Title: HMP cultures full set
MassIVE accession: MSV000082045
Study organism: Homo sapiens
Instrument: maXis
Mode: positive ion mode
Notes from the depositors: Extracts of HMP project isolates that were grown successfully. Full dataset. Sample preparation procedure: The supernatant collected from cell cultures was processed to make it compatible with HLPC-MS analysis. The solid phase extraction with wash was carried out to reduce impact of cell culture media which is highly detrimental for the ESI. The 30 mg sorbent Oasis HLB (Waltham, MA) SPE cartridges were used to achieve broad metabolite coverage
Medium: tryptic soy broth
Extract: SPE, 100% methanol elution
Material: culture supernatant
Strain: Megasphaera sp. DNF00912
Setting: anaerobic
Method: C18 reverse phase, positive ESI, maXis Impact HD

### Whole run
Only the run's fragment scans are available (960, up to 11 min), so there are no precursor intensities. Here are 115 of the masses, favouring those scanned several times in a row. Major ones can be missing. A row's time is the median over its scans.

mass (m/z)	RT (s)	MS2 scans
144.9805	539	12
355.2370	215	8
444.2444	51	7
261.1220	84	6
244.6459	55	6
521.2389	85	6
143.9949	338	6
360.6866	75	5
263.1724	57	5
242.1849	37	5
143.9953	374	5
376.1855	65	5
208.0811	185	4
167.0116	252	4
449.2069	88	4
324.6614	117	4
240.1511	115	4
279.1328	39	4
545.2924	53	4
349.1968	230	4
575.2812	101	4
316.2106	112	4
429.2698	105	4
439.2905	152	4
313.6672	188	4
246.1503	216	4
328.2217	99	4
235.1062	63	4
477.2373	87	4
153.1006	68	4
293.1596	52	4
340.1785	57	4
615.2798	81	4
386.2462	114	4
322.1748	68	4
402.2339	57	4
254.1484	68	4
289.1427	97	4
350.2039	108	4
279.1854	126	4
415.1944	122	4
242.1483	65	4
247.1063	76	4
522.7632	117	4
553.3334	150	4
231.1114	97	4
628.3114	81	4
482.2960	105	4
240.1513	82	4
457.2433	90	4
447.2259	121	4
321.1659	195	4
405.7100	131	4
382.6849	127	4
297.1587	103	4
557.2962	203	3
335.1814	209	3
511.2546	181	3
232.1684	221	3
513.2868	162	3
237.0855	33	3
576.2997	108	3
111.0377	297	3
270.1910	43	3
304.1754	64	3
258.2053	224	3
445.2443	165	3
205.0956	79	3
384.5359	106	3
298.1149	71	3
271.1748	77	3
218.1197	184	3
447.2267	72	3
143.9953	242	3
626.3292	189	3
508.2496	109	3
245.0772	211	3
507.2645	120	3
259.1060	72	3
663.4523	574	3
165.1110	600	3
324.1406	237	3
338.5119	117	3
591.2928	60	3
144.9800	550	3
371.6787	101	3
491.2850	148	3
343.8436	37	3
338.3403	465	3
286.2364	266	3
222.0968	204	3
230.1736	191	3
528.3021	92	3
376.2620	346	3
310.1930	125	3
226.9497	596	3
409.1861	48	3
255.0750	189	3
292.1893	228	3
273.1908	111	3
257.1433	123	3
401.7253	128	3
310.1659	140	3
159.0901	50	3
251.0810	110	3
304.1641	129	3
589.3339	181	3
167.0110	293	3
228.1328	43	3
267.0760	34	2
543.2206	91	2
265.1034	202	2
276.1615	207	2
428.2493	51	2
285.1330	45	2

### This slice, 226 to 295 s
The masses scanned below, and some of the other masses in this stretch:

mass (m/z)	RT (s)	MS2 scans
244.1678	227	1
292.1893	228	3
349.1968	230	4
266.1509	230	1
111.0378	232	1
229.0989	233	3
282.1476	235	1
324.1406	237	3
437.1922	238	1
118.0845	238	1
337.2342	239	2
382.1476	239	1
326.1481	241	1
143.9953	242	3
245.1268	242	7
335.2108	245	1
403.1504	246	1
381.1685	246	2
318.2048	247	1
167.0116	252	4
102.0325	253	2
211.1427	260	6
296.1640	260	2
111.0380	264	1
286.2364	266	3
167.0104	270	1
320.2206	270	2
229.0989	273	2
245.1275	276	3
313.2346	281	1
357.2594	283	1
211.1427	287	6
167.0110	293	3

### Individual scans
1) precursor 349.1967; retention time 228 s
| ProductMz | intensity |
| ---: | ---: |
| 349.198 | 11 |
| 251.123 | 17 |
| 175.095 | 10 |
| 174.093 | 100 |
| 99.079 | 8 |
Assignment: Ranked ion formulas (unconfirmed): C16H33N2O2S2+ 0.23.

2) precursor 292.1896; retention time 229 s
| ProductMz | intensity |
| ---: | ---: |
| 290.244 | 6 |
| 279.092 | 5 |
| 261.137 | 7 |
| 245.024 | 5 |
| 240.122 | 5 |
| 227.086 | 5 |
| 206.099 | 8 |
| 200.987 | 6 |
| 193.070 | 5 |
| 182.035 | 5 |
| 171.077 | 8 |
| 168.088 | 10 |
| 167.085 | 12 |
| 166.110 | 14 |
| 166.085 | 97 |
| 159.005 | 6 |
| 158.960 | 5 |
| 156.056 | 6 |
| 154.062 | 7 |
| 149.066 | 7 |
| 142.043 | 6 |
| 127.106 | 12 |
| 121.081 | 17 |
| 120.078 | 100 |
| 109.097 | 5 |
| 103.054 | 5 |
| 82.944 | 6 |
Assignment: The ion is C17H26NO3+. This scan alone may not settle the call.

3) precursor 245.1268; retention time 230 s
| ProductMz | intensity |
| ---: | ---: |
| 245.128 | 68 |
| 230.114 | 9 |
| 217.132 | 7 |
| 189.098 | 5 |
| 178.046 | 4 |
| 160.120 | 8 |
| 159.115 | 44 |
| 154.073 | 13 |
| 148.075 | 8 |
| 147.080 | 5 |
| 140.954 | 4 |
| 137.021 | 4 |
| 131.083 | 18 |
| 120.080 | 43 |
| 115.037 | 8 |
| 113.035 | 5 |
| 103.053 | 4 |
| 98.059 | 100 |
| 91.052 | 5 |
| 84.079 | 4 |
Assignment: Likely formula C14H16N2O2 ([M+H]+, ion C14H17N2O2+). Estimated probability 0.86.
Structure candidates for C14H16N2O2 [M+H]+, most likely first:
- cyclo(L-Phe-D-Pro), O=C1NC(Cc2ccccc2)C(=O)N2CCCC12 (0.11)
- none of these (0.89)

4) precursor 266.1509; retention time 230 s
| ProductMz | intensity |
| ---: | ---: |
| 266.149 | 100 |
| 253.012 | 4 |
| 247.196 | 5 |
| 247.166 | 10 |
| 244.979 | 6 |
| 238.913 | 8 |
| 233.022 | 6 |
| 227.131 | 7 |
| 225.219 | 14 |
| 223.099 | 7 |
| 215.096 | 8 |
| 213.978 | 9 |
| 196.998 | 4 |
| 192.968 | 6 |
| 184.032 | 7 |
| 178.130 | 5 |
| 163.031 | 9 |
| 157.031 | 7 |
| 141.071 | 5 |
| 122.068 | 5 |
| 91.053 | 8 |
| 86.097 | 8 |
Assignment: The ion is C16H21NNaO+. Another ion of the same compound would help confirm this.

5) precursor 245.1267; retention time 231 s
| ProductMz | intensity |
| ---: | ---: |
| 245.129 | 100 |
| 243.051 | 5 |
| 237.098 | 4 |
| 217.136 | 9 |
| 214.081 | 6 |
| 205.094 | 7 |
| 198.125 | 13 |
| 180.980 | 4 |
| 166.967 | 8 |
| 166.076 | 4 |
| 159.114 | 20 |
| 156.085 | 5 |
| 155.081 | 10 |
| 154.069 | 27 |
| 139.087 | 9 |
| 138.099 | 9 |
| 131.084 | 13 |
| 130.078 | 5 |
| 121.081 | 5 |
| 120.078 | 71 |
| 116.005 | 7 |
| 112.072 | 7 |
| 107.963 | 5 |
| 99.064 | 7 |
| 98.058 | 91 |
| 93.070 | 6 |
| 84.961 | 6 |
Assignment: Fragments with one fitting formula: 131.084 C10H11+, 93.070 C7H9+.

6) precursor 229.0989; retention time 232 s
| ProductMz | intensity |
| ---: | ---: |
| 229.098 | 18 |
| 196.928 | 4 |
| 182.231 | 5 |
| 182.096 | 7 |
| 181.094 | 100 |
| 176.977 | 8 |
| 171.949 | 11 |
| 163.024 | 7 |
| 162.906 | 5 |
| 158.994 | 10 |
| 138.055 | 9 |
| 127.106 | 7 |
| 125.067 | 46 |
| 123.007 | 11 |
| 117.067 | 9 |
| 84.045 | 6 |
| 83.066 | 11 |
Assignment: Losses from the precursor: CH4S to 181.094. Ion formula probably C10H17N2O2S+. The call may need more than this one scan. Estimated probability 0.82.

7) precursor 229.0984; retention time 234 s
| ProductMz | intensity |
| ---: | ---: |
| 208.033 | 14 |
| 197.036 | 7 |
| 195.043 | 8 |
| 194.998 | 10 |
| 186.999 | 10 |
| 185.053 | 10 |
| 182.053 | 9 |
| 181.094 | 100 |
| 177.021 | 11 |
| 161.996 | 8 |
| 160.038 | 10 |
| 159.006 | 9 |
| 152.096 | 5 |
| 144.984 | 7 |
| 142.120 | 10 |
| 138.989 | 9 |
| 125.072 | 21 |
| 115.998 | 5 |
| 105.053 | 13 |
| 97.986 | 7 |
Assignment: Losses from the precursor: CH4S to 181.094.

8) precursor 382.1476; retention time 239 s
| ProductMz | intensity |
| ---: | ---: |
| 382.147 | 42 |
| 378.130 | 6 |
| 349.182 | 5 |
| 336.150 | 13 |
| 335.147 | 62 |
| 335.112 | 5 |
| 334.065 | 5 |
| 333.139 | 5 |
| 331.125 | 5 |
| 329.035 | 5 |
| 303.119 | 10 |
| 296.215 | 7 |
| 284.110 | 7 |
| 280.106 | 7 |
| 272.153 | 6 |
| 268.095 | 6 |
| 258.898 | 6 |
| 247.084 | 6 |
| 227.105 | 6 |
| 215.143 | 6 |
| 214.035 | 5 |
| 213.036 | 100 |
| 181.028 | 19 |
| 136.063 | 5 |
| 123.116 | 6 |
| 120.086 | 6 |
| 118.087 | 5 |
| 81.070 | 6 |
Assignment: Fragments with one fitting formula: 123.116 C9H15+, 81.070 C6H9+.

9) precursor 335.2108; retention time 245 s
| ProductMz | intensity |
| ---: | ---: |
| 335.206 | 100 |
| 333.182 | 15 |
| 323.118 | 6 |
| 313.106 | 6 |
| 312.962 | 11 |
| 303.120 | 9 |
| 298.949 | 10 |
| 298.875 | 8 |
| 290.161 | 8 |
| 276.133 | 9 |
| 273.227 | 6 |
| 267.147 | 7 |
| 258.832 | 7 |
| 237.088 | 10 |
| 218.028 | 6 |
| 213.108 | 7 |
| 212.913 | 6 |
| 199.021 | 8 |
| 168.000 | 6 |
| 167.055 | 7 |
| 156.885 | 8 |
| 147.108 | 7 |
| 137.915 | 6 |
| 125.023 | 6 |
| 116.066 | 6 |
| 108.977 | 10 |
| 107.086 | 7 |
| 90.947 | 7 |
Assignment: Losses from the precursor: C5H8 to 267.147. Fragments with one fitting formula: 125.023 C6H5O3+.

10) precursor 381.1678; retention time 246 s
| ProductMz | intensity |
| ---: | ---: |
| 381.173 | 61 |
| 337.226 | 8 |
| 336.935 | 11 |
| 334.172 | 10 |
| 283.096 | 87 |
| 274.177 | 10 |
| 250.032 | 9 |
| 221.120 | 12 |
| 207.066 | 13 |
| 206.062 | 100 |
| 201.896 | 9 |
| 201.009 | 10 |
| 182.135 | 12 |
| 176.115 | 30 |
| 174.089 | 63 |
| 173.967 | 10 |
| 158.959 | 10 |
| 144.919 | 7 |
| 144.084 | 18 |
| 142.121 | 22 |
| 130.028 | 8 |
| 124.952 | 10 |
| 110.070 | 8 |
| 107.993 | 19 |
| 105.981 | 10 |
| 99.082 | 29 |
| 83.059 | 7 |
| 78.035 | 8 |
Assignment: Fragments with one fitting formula: 83.059 C4H7N2+. Ranked ion formulas (unconfirmed): C15H29N2O7S+ 0.09.

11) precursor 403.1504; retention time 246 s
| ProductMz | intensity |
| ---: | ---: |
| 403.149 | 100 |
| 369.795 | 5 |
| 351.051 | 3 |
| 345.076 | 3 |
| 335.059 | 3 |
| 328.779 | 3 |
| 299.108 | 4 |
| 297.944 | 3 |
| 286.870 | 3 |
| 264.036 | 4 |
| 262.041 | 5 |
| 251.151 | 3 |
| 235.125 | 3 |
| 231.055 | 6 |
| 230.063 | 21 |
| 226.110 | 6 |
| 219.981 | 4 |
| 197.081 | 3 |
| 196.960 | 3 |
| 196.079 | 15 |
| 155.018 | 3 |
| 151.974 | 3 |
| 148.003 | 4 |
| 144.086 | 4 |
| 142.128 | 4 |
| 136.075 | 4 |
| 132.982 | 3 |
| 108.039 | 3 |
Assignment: Fragments with one fitting formula: 136.075 C8H10NO+. Possible markers: 136.075 (tyrosine immonium).

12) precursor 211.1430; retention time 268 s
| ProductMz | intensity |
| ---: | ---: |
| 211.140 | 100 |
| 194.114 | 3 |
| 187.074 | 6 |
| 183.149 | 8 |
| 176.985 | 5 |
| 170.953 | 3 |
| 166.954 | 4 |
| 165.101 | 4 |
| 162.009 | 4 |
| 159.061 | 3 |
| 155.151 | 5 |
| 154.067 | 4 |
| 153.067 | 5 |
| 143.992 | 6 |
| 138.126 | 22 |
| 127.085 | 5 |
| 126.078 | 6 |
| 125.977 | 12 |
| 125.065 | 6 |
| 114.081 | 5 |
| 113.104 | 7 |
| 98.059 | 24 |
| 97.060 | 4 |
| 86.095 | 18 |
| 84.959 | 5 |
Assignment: Losses from the precursor: C2H6O to 165.101. [M+H]+ of C11H18N2O2; a weak lead is Cyclo(proline-leucine), CC(C)CC1NC(=O)C2CCCN2C1=O or something close to it.

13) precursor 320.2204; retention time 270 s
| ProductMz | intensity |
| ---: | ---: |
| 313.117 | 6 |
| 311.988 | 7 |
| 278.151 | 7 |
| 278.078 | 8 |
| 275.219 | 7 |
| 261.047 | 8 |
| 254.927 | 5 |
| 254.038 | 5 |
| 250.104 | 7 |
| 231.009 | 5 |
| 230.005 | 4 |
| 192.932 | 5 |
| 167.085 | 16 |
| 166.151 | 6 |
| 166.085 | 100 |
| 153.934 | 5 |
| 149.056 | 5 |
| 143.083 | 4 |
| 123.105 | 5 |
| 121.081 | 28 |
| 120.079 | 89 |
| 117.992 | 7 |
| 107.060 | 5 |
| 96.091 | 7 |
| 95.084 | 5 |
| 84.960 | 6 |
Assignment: [M+H]+ of C19H29NO3; a weak lead is Phe-C10:0, CCCCCCCCCC(=O)NC(Cc1ccccc1)C(=O)O or something close to it. This scan alone may not settle the call. Estimated probability 0.54.
Structure candidates for C19H29NO3 [M+H]+, most likely first:
- Phe-C10:0, CCCCCCCCCC(=O)NC(Cc1ccccc1)C(=O)O (0.37)
- 2-(3,7-dimethyloctanoylamino)-3-phenylpropanoic acid, CC(C)CCCC(C)CC(=O)NC(Cc1ccccc1)C(=O)O (0.16)
- none of these (0.47)

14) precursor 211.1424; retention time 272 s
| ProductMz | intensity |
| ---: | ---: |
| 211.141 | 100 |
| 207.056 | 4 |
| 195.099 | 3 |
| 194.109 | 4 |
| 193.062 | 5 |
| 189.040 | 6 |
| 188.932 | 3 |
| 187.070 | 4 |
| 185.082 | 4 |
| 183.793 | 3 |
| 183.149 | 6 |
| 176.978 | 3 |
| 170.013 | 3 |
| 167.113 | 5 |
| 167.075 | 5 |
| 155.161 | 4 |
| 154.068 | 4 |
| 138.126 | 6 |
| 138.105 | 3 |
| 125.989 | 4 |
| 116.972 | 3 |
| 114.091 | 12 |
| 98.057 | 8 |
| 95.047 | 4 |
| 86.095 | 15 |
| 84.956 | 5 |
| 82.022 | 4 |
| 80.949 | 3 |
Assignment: [M+H]+ of C11H18N2O2; a weak lead is Cyclo(proline-leucine), CC(C)CC1NC(=O)C2CCCN2C1=O or something close to it.

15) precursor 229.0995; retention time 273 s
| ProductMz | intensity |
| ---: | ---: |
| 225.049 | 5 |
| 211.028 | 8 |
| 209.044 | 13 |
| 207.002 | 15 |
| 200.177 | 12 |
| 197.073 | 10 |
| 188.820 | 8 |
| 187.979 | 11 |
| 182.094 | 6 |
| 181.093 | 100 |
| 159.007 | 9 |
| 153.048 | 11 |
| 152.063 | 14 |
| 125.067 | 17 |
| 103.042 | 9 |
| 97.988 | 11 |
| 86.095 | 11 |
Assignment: Ion formula probably C10H17N2O2S+. The call may need more than this one scan.

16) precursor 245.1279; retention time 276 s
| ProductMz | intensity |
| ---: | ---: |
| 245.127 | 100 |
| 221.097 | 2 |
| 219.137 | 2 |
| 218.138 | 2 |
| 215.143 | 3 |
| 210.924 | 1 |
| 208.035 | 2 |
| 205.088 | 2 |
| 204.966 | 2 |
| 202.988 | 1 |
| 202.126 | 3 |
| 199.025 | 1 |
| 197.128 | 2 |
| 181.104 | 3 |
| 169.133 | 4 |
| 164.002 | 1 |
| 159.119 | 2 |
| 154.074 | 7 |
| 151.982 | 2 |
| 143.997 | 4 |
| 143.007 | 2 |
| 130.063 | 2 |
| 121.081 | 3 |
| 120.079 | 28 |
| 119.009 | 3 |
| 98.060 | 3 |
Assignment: Likely formula C14H16N2O2 ([M+H]+, ion C14H17N2O2+). Estimated probability 0.90.
Structure candidates for C14H16N2O2 [M+H]+, most likely first:
- cyclo(L-Phe-D-Pro), O=C1NC(Cc2ccccc2)C(=O)N2CCCC12 (0.17)
- none of these (0.83)

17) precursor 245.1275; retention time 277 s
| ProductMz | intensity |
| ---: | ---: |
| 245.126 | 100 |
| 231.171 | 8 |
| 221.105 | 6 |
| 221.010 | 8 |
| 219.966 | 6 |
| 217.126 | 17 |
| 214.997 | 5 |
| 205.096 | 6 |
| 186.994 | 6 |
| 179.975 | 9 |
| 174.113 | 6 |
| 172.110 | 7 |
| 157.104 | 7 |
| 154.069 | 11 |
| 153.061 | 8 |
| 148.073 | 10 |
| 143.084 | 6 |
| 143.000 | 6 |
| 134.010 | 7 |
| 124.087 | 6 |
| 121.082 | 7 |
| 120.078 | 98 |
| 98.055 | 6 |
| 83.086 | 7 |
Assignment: Likely formula C14H16N2O2 ([M+H]+, ion C14H17N2O2+). Some main peaks are unassigned, so the spectrum may be mixed.

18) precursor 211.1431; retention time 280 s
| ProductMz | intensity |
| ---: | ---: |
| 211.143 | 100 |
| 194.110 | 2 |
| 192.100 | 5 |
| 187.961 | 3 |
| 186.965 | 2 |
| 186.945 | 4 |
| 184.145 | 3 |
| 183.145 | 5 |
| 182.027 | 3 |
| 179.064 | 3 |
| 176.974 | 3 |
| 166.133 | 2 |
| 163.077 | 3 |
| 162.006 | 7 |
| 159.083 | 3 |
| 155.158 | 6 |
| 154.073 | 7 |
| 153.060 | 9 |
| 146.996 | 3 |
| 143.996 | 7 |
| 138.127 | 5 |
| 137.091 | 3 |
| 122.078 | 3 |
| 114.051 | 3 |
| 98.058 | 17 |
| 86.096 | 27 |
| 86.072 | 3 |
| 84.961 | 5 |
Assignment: Likely formula C11H18N2O2 ([M+H]+, ion C11H19N2O2+).

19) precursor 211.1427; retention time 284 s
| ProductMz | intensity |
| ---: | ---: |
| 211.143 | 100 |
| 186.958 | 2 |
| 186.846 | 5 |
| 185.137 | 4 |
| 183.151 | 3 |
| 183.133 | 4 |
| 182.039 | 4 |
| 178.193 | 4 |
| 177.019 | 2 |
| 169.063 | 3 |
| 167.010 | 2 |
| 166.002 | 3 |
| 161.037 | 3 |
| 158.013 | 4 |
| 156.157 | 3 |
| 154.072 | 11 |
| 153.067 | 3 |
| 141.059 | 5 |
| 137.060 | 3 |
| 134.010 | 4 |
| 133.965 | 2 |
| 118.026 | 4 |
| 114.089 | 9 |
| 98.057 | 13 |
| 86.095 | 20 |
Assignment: [M+H]+ of C11H18N2O2; a weak lead is Cyclo(proline-leucine), CC(C)CC1NC(=O)C2CCCN2C1=O or something close to it.

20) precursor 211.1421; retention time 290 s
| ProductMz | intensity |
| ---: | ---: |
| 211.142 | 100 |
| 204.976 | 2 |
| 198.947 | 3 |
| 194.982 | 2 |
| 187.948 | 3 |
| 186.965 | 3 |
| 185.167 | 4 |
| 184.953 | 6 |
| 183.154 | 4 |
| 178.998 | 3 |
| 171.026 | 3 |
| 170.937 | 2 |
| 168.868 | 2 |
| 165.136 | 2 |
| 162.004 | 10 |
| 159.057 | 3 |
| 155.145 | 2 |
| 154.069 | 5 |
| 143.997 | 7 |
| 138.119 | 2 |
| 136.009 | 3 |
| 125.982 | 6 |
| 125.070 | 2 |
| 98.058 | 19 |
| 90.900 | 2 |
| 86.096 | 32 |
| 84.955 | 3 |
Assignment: The ion is C11H19N2O2+. This scan alone may not settle the call.

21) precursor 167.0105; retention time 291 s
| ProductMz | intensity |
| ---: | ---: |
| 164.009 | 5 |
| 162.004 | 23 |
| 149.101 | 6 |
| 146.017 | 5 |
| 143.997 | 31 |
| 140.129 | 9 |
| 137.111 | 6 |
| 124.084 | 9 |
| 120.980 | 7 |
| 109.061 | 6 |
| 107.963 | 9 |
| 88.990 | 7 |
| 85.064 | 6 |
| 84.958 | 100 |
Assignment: Likely inorganic or metal-containing ion. Estimated probability 0.80.

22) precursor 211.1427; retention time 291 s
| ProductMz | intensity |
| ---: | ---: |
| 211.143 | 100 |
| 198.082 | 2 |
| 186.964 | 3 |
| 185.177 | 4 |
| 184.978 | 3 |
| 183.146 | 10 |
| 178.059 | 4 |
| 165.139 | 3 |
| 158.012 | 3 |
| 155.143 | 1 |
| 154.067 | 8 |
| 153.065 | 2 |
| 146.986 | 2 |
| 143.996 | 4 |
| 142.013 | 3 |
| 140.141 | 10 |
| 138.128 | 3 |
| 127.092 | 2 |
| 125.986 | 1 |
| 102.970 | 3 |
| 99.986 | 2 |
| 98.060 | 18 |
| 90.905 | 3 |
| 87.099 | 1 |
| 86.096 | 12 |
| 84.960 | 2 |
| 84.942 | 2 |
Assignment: Losses from the precursor: CO to 183.146. Likely formula C11H18N2O2 ([M+H]+, ion C11H19N2O2+).

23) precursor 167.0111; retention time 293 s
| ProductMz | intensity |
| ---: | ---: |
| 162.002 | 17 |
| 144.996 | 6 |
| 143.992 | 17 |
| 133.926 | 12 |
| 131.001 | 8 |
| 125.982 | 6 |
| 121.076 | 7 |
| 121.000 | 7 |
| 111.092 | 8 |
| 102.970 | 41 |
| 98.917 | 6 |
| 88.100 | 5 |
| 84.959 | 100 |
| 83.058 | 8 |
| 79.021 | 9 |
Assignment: Likely inorganic or metal-containing ion. Estimated probability 0.80.

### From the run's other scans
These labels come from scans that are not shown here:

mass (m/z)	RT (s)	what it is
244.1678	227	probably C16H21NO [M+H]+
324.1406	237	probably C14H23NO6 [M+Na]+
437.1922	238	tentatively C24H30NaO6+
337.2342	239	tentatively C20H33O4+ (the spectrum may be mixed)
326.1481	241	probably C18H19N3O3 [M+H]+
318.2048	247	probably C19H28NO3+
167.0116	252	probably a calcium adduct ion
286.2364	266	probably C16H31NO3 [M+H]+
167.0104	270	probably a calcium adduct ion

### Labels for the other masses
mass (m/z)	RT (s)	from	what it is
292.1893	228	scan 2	probably C17H26NO3+
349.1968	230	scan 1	unknown
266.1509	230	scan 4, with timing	probably [M+Na]+ of the molecule that gives 244.1678 (C16H21NO)
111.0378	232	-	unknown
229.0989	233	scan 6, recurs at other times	tentatively C10H17N2O2S+ (perhaps background, or a peak's tail)
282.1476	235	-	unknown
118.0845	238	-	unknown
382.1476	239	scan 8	unknown
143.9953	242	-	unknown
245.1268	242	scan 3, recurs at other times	probably C14H16N2O2 [M+H]+ (perhaps background, or a peak's tail)
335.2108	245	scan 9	unknown
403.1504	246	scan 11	unknown
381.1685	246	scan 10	unknown
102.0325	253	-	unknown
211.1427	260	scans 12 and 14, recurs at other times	tentatively Cyclo(proline-leucine) or an isomer, C11H18N2O2 [M+H]+ (perhaps background, or a peak's tail)
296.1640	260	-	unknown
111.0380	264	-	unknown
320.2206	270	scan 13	tentatively Phe-C10:0 or an isomer, C19H29NO3 [M+H]+
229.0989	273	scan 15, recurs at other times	tentatively C10H17N2O2S+ (perhaps background, or a peak's tail)
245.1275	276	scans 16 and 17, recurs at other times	probably C14H16N2O2 [M+H]+ (perhaps background, or a peak's tail)
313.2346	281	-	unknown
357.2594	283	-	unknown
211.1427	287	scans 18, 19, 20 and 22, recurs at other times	tentatively Cyclo(proline-leucine) or an isomer, C11H18N2O2 [M+H]+ (perhaps background, or a peak's tail)
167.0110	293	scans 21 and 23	probably an inorganic or metal-containing ion

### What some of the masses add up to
- At 227 s, 2 masses probably come from one molecule, C16H21NO: 244.1678 [M+H]+ and 266.1509 [M+Na]+.